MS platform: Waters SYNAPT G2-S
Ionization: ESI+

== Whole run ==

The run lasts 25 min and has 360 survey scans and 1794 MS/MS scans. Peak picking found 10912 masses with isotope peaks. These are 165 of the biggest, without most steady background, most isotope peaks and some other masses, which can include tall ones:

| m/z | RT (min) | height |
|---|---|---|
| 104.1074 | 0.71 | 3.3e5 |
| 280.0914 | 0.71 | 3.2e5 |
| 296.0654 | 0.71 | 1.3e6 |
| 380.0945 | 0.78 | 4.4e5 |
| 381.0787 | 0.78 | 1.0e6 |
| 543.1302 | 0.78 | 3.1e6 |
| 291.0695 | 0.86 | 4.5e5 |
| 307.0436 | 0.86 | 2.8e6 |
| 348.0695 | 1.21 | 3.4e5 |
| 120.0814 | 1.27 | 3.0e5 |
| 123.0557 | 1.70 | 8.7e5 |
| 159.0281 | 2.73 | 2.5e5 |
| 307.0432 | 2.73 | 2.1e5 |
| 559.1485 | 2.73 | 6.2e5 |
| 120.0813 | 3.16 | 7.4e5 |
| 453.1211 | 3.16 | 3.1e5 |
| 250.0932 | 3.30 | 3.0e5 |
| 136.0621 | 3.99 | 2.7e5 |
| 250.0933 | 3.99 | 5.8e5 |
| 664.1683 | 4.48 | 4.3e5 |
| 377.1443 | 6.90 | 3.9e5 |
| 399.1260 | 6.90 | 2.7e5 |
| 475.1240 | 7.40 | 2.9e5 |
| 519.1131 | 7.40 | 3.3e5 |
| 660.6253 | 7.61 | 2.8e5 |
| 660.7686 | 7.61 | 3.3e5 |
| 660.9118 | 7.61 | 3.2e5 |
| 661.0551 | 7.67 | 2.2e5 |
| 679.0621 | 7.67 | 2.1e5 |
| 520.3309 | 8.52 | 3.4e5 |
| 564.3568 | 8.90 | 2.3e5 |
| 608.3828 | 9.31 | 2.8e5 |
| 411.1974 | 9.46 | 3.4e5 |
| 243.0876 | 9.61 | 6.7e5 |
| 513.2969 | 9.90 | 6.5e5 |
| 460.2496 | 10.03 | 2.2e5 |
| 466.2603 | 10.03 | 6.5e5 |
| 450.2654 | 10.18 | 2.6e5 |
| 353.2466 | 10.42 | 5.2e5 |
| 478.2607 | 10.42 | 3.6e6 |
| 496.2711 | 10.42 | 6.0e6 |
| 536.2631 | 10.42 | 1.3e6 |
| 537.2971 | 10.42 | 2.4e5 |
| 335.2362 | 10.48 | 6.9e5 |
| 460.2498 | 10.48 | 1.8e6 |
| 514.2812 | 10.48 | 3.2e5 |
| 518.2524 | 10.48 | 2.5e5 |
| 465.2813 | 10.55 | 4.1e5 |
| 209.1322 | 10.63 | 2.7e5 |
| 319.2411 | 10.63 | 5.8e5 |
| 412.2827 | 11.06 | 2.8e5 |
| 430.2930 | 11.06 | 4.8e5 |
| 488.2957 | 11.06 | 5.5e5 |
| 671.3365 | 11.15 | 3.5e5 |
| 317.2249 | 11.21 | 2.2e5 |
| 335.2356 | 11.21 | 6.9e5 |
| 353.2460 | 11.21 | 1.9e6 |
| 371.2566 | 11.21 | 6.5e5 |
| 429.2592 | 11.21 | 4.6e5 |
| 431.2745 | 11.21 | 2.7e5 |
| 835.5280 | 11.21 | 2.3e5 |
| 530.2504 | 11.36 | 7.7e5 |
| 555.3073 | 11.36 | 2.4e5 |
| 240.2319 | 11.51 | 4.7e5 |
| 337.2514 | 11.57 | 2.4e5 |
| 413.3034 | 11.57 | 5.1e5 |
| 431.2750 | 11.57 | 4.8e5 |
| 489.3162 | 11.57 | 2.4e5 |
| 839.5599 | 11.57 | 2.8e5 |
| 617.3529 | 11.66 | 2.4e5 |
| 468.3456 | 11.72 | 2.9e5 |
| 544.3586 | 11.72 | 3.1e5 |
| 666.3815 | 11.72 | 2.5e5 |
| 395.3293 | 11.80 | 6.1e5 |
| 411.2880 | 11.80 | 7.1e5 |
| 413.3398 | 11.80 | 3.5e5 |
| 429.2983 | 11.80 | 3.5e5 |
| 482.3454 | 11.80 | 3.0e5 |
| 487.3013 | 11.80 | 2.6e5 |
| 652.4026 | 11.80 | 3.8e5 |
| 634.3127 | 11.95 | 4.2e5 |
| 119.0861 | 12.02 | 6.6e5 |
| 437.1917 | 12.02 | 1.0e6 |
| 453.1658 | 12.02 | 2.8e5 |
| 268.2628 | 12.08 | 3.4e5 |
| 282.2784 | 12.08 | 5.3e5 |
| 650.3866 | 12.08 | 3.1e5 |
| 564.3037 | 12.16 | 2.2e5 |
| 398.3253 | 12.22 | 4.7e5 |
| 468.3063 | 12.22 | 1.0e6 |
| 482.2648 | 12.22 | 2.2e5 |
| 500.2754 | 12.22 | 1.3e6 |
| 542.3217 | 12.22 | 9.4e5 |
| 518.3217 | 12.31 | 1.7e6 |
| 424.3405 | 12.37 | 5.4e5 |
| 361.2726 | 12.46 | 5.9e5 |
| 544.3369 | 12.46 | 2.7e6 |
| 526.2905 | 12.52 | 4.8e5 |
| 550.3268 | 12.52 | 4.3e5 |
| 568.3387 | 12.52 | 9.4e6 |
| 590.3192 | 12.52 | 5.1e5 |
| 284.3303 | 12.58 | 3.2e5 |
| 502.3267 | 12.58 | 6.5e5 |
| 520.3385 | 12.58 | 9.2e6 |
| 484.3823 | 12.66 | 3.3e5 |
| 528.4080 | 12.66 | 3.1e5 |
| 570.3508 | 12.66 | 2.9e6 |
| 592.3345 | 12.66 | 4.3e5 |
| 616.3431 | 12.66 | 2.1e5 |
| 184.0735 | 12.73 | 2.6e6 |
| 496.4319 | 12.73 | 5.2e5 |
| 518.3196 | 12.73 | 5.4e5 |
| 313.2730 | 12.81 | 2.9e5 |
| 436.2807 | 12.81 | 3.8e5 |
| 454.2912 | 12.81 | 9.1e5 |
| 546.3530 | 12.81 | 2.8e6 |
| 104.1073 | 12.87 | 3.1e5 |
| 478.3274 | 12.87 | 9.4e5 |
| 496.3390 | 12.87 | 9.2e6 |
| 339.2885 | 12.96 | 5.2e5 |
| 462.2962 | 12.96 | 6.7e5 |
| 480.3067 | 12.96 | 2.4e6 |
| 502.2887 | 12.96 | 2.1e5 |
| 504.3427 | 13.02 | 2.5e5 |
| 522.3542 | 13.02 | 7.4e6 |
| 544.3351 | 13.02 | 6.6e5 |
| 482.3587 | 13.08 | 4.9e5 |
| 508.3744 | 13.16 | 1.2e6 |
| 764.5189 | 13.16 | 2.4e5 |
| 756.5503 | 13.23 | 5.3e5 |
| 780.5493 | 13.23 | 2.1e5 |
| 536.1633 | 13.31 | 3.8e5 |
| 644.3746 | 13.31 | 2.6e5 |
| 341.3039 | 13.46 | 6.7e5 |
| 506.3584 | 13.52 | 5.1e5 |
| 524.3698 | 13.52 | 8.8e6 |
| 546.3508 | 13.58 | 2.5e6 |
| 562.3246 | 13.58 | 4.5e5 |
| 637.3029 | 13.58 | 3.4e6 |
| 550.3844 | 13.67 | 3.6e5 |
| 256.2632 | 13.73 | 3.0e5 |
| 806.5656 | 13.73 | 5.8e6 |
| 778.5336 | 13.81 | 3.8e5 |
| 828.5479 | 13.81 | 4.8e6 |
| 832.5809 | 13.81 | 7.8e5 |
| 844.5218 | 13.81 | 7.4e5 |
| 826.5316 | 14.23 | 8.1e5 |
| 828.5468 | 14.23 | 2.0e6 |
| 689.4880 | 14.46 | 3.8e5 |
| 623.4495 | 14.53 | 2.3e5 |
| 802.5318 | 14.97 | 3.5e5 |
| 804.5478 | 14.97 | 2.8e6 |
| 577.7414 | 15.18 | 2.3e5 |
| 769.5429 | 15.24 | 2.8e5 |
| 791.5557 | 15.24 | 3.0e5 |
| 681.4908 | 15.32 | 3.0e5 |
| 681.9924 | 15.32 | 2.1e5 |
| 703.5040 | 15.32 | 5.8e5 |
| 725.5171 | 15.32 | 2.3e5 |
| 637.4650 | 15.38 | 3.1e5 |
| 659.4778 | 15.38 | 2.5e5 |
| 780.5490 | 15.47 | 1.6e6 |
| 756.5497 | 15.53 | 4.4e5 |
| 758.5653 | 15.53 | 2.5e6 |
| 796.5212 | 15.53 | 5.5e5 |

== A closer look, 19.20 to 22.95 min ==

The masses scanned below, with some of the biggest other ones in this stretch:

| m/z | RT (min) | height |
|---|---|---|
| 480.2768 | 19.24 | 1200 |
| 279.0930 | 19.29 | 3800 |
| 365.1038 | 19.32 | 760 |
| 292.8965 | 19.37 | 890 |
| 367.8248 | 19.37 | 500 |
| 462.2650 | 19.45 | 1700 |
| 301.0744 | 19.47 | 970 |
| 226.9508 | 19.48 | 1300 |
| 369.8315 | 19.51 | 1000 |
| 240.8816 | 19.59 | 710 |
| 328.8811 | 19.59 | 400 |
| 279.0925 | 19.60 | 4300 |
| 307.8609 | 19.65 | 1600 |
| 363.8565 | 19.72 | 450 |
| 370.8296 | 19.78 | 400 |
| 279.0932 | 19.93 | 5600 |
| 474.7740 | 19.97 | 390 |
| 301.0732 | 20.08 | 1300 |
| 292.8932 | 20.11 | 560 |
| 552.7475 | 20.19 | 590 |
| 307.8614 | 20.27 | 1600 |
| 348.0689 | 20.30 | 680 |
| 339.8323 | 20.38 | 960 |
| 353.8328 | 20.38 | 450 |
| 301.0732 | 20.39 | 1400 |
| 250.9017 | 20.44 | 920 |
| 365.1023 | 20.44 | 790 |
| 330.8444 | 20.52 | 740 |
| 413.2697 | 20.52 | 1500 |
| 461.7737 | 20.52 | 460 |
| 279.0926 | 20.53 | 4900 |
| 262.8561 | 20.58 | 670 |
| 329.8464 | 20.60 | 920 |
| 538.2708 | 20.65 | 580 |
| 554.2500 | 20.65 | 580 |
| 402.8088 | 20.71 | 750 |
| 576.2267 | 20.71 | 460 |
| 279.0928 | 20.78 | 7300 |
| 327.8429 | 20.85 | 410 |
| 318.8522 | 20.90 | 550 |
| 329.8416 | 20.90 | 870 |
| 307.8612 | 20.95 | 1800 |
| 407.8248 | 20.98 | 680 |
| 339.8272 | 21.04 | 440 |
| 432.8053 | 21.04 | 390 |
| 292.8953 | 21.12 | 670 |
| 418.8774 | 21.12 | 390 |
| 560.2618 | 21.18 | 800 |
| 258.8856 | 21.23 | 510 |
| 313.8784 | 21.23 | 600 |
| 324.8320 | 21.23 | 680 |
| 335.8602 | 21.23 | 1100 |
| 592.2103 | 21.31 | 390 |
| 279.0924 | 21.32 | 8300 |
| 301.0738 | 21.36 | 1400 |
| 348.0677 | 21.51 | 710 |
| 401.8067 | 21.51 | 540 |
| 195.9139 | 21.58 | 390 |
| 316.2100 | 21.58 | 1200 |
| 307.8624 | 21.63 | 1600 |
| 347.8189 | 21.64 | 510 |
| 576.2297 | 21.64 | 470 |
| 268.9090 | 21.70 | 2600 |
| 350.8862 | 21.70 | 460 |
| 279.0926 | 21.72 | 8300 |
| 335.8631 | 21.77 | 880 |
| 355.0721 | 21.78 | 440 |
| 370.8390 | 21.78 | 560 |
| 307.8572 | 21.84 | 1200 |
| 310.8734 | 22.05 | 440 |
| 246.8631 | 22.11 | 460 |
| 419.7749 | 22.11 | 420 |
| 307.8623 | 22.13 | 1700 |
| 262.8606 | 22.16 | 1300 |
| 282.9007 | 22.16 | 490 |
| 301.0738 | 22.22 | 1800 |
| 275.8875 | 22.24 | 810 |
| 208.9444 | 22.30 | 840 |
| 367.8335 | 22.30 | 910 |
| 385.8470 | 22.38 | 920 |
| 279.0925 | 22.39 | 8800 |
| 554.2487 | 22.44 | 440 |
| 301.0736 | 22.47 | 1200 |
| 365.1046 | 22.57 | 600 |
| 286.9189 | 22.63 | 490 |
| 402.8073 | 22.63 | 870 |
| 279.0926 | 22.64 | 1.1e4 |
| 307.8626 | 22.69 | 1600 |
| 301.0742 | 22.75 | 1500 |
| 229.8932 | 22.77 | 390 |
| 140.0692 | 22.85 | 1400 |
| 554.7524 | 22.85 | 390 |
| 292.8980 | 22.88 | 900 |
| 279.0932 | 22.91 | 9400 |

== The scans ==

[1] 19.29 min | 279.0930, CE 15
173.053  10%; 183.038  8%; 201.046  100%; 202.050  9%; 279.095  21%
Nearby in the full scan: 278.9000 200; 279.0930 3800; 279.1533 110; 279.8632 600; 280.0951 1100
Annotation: [M+H]+ of C18H15OP; best candidate, uncertain: Triphenylphosphine oxide, O=P(c1ccccc1)(c1ccccc1)c1ccccc1. Likely class: Benzene and substituted derivatives. A better scan would help confirm this.
Fragment ions: 279.095: C18H16OP+ precursor | 201.046: C12H10OP+ loss of C6H6
Chance of each structure for C18H15OP [M+H]+: Triphenylphosphine oxide, O=P(c1ccccc1)(c1ccccc1)c1ccccc1 0.69 | something else 0.31

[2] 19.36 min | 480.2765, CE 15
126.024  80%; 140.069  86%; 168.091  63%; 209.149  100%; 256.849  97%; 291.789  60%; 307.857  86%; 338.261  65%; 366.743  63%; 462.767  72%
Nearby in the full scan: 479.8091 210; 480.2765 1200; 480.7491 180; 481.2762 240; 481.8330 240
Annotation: Tentative composition C26H42NO5S+. This spectrum alone may not be enough to confirm it. Some main peaks are unassigned, so the spectrum may be mixed. The spectrum may be mixed.

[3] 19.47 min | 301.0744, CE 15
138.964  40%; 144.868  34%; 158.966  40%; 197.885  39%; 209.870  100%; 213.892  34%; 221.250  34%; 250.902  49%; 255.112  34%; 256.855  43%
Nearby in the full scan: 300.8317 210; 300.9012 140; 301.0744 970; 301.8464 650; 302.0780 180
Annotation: Tentative composition C14H13N4O2S+. Some main peaks are unassigned, so the spectrum may be mixed. The spectrum may be mixed.

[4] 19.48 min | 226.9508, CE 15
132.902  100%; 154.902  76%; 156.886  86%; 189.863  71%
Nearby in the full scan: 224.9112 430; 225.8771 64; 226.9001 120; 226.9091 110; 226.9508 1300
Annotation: Likely salt cluster ion. A better scan would help confirm this.

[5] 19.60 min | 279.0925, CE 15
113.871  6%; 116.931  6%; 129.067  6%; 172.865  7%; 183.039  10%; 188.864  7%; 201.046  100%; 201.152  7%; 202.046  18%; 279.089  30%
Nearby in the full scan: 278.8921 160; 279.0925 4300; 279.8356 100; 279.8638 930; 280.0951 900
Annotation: [M+H]+ of C18H15OP; best candidate, uncertain: Triphenylphosphine oxide, O=P(c1ccccc1)(c1ccccc1)c1ccccc1. Likely class: Benzene and substituted derivatives.
Fragment ions: 201.046: C12H10OP+ loss of C6H6
Chance of each structure for C18H15OP [M+H]+: Triphenylphosphine oxide, O=P(c1ccccc1)(c1ccccc1)c1ccccc1 0.58 | something else 0.42

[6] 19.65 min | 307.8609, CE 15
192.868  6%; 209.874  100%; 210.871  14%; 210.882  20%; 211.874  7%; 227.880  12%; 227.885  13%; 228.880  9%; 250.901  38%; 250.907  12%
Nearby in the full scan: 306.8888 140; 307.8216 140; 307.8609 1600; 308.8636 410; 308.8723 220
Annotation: Likely inorganic or metal-containing ion.

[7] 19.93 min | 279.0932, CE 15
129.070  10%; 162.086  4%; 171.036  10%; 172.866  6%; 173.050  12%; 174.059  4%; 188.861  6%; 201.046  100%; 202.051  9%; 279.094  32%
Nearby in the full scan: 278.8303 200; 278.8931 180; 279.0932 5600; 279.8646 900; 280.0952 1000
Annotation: [M+H]+ of C18H15OP; best candidate, uncertain: Triphenylphosphine oxide, O=P(c1ccccc1)(c1ccccc1)c1ccccc1. Likely class: Benzene and substituted derivatives. A better scan would help confirm this.
Fragment ions: 279.094: C18H16OP+ precursor | 201.046: C12H10OP+ loss of C6H6
Chance of each structure for C18H15OP [M+H]+: Triphenylphosphine oxide, O=P(c1ccccc1)(c1ccccc1)c1ccccc1 0.54 | something else 0.46

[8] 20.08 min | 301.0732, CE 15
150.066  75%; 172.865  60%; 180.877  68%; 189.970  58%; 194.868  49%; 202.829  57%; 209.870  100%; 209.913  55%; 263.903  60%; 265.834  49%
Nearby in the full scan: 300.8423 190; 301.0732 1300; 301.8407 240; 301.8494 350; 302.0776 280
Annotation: Tentative composition C18H15NaOP+. This ion alone may not settle the call. Some main peaks are unassigned, so the spectrum may be mixed.

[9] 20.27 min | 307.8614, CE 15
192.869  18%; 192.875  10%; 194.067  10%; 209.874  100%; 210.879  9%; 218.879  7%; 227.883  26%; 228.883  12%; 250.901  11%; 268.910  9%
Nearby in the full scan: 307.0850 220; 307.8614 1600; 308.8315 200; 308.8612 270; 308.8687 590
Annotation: Likely inorganic or metal-containing ion. A better scan would help confirm this.

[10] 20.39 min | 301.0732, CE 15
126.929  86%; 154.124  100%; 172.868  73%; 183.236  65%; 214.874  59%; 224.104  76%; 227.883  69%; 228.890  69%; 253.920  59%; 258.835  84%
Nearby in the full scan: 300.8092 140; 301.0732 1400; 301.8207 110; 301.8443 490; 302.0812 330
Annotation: Tentative composition C18H15NaOP+. This ion alone may not settle the call. Some main peaks are unassigned, so the spectrum may be mixed.

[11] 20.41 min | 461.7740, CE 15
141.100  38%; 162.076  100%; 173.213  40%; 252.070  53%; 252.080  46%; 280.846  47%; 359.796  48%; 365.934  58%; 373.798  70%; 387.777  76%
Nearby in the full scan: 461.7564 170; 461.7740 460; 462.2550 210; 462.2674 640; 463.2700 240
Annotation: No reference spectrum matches. No formula scored well. Neutral losses: C2H2O3 to 387.777. The spectrum may be mixed.

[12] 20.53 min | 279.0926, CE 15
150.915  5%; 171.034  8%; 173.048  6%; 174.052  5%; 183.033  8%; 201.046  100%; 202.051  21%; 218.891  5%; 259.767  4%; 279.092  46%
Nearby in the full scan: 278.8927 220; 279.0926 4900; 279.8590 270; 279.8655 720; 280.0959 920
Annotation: Composition C18H16OP+; not identified further. A better scan would help confirm this.

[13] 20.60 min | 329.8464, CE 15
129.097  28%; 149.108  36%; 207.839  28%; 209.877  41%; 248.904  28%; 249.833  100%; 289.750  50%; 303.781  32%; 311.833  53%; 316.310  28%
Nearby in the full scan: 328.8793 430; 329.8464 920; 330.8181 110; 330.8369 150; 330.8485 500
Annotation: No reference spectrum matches. No formula scored well. The spectrum may be mixed.

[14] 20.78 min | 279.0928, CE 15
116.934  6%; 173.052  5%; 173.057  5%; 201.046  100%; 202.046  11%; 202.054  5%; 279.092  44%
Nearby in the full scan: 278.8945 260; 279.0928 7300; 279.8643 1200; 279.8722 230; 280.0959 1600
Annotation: [M+H]+ of C18H15OP; best candidate, uncertain: Triphenylphosphine oxide, O=P(c1ccccc1)(c1ccccc1)c1ccccc1. Likely class: Benzene and substituted derivatives. A better scan would help confirm this.
Fragment ions: 279.092: C18H16OP+ precursor | 201.046: C12H10OP+ loss of C6H6
Chance of each structure for C18H15OP [M+H]+: Triphenylphosphine oxide, O=P(c1ccccc1)(c1ccccc1)c1ccccc1 0.58 | 4-diphenylphosphanylphenol, Oc1ccc(P(c2ccccc2)c2ccccc2)cc1 0.03 | something else 0.39

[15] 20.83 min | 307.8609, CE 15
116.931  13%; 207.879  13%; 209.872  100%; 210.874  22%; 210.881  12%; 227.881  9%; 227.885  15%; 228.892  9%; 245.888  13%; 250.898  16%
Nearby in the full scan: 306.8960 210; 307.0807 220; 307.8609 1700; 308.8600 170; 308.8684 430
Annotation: Likely inorganic or metal-containing ion. A better scan would help confirm this.

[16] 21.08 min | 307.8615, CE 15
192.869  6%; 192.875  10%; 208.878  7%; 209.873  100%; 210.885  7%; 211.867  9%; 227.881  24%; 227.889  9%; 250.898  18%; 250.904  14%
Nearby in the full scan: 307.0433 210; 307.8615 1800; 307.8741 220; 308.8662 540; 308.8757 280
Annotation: Likely inorganic or metal-containing ion. A better scan would help confirm this.

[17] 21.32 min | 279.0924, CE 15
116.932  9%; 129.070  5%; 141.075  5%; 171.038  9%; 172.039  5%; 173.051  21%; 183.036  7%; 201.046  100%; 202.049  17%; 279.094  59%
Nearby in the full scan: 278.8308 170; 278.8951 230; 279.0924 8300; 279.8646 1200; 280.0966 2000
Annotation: Tentative composition C18H16OP+. A better scan would help confirm this.

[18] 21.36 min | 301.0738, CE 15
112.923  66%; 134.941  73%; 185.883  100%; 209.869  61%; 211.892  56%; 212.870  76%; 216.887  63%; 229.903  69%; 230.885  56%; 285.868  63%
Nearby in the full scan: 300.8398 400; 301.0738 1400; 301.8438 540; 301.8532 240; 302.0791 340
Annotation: Composition C18H15NaOP+; not identified further. This ion alone may not settle the call. Some main peaks are unassigned, so the spectrum may be mixed. The spectrum may be mixed.

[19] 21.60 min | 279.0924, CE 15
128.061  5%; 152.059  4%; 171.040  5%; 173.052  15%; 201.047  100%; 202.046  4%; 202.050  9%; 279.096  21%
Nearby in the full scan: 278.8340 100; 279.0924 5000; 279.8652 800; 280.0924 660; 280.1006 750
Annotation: [M+H]+ of C18H15OP; best candidate, uncertain: Triphenylphosphine oxide, O=P(c1ccccc1)(c1ccccc1)c1ccccc1. Likely class: Benzene and substituted derivatives. A better scan would help confirm this.
Fragment ions: 279.096: C18H16OP+ precursor | 201.047: C12H10OP+ loss of C6H6
Chance of each structure for C18H15OP [M+H]+: Triphenylphosphine oxide, O=P(c1ccccc1)(c1ccccc1)c1ccccc1 0.54 | something else 0.46

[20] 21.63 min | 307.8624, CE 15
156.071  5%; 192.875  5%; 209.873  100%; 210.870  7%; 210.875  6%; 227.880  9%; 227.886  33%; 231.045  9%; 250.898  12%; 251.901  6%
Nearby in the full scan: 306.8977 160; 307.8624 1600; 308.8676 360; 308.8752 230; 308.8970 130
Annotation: Likely inorganic or metal-containing ion. A better scan would help confirm this.

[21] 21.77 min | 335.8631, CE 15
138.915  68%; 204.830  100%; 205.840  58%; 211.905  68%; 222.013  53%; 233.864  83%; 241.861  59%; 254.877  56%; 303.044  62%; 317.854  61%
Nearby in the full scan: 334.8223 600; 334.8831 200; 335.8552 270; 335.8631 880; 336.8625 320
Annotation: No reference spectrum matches. No formula scored well. Neutral losses: H2O to 317.854. The spectrum may be mixed.

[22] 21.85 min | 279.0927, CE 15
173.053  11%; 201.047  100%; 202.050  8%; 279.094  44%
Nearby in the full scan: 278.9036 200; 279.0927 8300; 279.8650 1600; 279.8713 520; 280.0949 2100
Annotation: [M+H]+ of C18H15OP; best candidate, uncertain: Triphenylphosphine oxide, O=P(c1ccccc1)(c1ccccc1)c1ccccc1. Likely class: Benzene and substituted derivatives. A better scan would help confirm this.
Fragment ions: 279.094: C18H16OP+ precursor | 201.047: C12H10OP+ loss of C6H6
Chance of each structure for C18H15OP [M+H]+: Triphenylphosphine oxide, O=P(c1ccccc1)(c1ccccc1)c1ccccc1 0.58 | something else 0.42

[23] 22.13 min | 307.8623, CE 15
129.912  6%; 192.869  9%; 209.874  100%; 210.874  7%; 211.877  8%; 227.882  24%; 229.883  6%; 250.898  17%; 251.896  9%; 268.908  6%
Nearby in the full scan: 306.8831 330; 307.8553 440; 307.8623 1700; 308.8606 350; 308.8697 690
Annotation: Likely inorganic or metal-containing ion.

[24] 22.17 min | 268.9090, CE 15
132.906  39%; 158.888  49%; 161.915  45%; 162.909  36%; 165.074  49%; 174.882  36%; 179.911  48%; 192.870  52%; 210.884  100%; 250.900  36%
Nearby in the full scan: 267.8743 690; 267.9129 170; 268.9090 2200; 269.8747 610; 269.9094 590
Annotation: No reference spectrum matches. No formula scored well. Neutral losses: H2O to 250.900.

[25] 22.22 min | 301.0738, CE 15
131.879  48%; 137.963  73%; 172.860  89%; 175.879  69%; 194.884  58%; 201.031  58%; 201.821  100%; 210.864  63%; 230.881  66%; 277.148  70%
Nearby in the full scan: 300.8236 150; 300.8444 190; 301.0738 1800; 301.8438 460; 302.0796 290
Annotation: Composition C18H15NaOP+; not identified further. This ion alone may not settle the call. Some main peaks are unassigned, so the spectrum may be mixed.

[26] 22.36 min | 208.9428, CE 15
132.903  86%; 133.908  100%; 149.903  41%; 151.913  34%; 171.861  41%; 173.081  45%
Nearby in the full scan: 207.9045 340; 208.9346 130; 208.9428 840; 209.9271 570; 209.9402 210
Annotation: Likely inorganic or metal-containing ion. A better scan would help confirm this. The spectrum may be mixed.

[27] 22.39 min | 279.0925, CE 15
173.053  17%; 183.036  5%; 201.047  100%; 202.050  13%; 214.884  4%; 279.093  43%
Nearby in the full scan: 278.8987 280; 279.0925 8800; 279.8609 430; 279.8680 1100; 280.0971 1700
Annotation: [M+H]+ of C18H15OP; best candidate, uncertain: Triphenylphosphine oxide, O=P(c1ccccc1)(c1ccccc1)c1ccccc1. Likely class: Benzene and substituted derivatives. A better scan would help confirm this.
Fragment ions: 279.093: C18H16OP+ precursor | 201.047: C12H10OP+ loss of C6H6
Chance of each structure for C18H15OP [M+H]+: Triphenylphosphine oxide, O=P(c1ccccc1)(c1ccccc1)c1ccccc1 0.58 | something else 0.42

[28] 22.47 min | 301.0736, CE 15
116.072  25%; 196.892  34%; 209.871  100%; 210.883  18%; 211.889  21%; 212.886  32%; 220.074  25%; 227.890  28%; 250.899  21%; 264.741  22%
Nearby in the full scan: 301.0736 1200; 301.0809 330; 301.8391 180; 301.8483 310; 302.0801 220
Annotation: Tentative composition C18H15NaOP+. This ion alone may not settle the call. Some main peaks are unassigned, so the spectrum may be mixed.

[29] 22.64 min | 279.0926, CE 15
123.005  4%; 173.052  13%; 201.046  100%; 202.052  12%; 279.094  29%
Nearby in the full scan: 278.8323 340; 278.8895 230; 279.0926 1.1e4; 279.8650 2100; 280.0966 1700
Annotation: [M+H]+ of C18H15OP; best candidate, uncertain: Triphenylphosphine oxide, O=P(c1ccccc1)(c1ccccc1)c1ccccc1. Likely class: Benzene and substituted derivatives. A better scan would help confirm this.
Fragment ions: 279.094: C18H16OP+ precursor | 201.046: C12H10OP+ loss of C6H6
Chance of each structure for C18H15OP [M+H]+: Triphenylphosphine oxide, O=P(c1ccccc1)(c1ccccc1)c1ccccc1 0.58 | something else 0.42

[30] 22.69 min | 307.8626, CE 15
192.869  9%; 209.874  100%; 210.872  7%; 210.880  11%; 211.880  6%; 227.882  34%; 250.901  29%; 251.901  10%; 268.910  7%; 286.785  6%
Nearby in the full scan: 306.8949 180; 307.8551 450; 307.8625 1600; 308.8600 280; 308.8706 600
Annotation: Likely inorganic or metal-containing ion. A better scan would help confirm this. The spectrum may be mixed.

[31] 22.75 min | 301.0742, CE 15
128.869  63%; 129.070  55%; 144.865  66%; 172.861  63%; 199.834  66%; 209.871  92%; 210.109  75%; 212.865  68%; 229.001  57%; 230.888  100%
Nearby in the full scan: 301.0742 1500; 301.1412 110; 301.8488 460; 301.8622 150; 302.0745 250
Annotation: Composition C18H15NaOP+; not identified further. This ion alone may not settle the call. Some main peaks are unassigned, so the spectrum may be mixed.

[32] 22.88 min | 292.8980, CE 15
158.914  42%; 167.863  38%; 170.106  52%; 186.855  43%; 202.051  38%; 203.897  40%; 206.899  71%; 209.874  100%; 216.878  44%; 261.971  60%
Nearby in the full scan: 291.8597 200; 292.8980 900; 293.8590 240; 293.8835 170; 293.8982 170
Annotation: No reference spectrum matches. No formula scored well. Neutral losses: C3H2O3 to 206.899. The spectrum may be mixed.

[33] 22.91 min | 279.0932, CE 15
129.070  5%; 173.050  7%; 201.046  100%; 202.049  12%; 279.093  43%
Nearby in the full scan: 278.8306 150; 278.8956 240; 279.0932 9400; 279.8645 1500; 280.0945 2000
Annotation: [M+H]+ of C18H15OP; best candidate, uncertain: Triphenylphosphine oxide, O=P(c1ccccc1)(c1ccccc1)c1ccccc1. Likely class: Benzene and substituted derivatives. A better scan would help confirm this.
Fragment ions: 279.093: C18H16OP+ precursor | 201.046: C12H10OP+ loss of C6H6
Chance of each structure for C18H15OP [M+H]+: Triphenylphosphine oxide, O=P(c1ccccc1)(c1ccccc1)c1ccccc1 0.52 | something else 0.48

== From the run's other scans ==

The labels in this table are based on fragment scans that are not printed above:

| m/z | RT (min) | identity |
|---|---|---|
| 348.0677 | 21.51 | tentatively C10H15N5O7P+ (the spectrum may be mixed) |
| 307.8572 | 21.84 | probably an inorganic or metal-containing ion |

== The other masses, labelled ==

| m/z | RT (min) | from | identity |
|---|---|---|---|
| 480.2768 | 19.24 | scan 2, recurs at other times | tentatively C26H42NO5S+ (the spectrum may be mixed) (perhaps background, or a peak's tail) |
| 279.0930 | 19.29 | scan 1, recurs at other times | tentatively Triphenylphosphine oxide, C18H15OP [M+H]+, usually a lab contaminant (perhaps background, or a peak's tail) |
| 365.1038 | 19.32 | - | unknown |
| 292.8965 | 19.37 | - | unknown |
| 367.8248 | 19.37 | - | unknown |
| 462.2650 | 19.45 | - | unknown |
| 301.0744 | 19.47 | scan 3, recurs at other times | tentatively C14H13N4O2S+ (the spectrum may be mixed) (perhaps background, or a peak's tail) |
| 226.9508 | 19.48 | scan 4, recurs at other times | probably a salt cluster ion (perhaps background, or a peak's tail) |
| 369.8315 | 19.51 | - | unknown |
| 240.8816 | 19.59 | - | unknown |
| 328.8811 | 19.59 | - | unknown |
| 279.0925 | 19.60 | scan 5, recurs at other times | tentatively Triphenylphosphine oxide, C18H15OP [M+H]+, usually a lab contaminant (perhaps background, or a peak's tail) |
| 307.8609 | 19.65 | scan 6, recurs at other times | probably an inorganic or metal-containing ion (perhaps background, or a peak's tail) |
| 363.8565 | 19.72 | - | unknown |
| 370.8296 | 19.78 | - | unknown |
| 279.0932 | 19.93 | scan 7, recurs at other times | tentatively Triphenylphosphine oxide, C18H15OP [M+H]+, usually a lab contaminant (perhaps background, or a peak's tail) |
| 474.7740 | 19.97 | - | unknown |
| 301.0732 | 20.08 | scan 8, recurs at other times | tentatively C18H15NaOP+ (the spectrum may be mixed) (perhaps background, or a peak's tail) |
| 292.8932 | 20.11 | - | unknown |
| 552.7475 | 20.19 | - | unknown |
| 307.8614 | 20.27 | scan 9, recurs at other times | probably an inorganic or metal-containing ion (perhaps background, or a peak's tail) |
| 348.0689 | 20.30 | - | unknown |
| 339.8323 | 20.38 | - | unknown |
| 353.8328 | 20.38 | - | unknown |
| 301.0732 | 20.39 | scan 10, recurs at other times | tentatively C18H15NaOP+ (the spectrum may be mixed) (perhaps background, or a peak's tail) |
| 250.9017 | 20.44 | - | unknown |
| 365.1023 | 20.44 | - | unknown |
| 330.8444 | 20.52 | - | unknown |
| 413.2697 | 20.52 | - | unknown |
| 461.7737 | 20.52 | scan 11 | unknown |
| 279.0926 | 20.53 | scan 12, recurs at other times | probably C18H16OP+ (perhaps background, or a peak's tail) |
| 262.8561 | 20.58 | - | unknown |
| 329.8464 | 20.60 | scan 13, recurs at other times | unknown (perhaps background, or a peak's tail) |
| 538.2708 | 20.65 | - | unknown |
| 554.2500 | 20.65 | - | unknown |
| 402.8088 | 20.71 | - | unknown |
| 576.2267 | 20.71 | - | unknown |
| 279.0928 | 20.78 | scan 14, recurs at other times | tentatively Triphenylphosphine oxide, C18H15OP [M+H]+, usually a lab contaminant (perhaps background, or a peak's tail) |
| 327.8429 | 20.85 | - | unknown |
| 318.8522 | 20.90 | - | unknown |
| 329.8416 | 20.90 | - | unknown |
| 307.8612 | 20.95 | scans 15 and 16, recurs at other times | probably an inorganic or metal-containing ion (perhaps background, or a peak's tail) |
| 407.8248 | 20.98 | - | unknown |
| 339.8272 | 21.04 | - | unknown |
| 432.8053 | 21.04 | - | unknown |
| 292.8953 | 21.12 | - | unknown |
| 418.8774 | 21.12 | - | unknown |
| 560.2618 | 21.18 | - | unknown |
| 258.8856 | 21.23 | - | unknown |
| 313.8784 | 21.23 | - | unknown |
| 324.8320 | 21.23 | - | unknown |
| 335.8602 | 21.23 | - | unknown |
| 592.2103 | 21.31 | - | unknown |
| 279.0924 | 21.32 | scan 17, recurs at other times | tentatively C18H16OP+ (perhaps background, or a peak's tail) |
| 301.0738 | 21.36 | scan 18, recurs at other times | probably C18H15NaOP+ (the spectrum may be mixed) (perhaps background, or a peak's tail) |
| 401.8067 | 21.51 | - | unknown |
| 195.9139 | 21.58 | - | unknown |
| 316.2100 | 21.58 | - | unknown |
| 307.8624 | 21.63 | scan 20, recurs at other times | probably an inorganic or metal-containing ion (perhaps background, or a peak's tail) |
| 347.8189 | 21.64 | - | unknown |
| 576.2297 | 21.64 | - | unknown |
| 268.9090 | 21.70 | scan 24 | unknown |
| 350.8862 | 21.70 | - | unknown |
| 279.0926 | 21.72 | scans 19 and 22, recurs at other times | tentatively Triphenylphosphine oxide, C18H15OP [M+H]+, usually a lab contaminant (perhaps background, or a peak's tail) |
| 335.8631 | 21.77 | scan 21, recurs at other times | unknown (perhaps background, or a peak's tail) |
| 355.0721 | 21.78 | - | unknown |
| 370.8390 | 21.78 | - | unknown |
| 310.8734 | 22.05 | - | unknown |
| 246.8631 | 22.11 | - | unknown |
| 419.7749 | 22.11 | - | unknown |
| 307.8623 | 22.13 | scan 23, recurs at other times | probably an inorganic or metal-containing ion (perhaps background, or a peak's tail) |
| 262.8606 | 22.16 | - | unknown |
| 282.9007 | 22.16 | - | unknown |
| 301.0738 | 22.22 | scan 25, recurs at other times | probably C18H15NaOP+ (the spectrum may be mixed) (perhaps background, or a peak's tail) |
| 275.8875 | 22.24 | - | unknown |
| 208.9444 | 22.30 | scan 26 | probably an inorganic or metal-containing ion |
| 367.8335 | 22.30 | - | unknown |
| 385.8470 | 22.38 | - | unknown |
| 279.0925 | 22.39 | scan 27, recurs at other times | tentatively Triphenylphosphine oxide, C18H15OP [M+H]+, usually a lab contaminant (perhaps background, or a peak's tail) |
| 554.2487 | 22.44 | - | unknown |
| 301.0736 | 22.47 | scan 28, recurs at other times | tentatively C18H15NaOP+ (the spectrum may be mixed) (perhaps background, or a peak's tail) |
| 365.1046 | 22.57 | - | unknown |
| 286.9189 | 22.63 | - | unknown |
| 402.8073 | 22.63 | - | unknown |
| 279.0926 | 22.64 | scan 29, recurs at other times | tentatively Triphenylphosphine oxide, C18H15OP [M+H]+, usually a lab contaminant (perhaps background, or a peak's tail) |
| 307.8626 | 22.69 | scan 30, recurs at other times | probably an inorganic or metal-containing ion (perhaps background, or a peak's tail) |
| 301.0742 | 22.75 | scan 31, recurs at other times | probably C18H15NaOP+ (the spectrum may be mixed) (perhaps background, or a peak's tail) |
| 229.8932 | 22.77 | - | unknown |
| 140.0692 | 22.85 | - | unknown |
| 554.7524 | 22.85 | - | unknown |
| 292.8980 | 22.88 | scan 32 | unknown |
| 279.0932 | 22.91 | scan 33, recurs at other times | tentatively Triphenylphosphine oxide, C18H15OP [M+H]+, usually a lab contaminant (perhaps background, or a peak's tail) |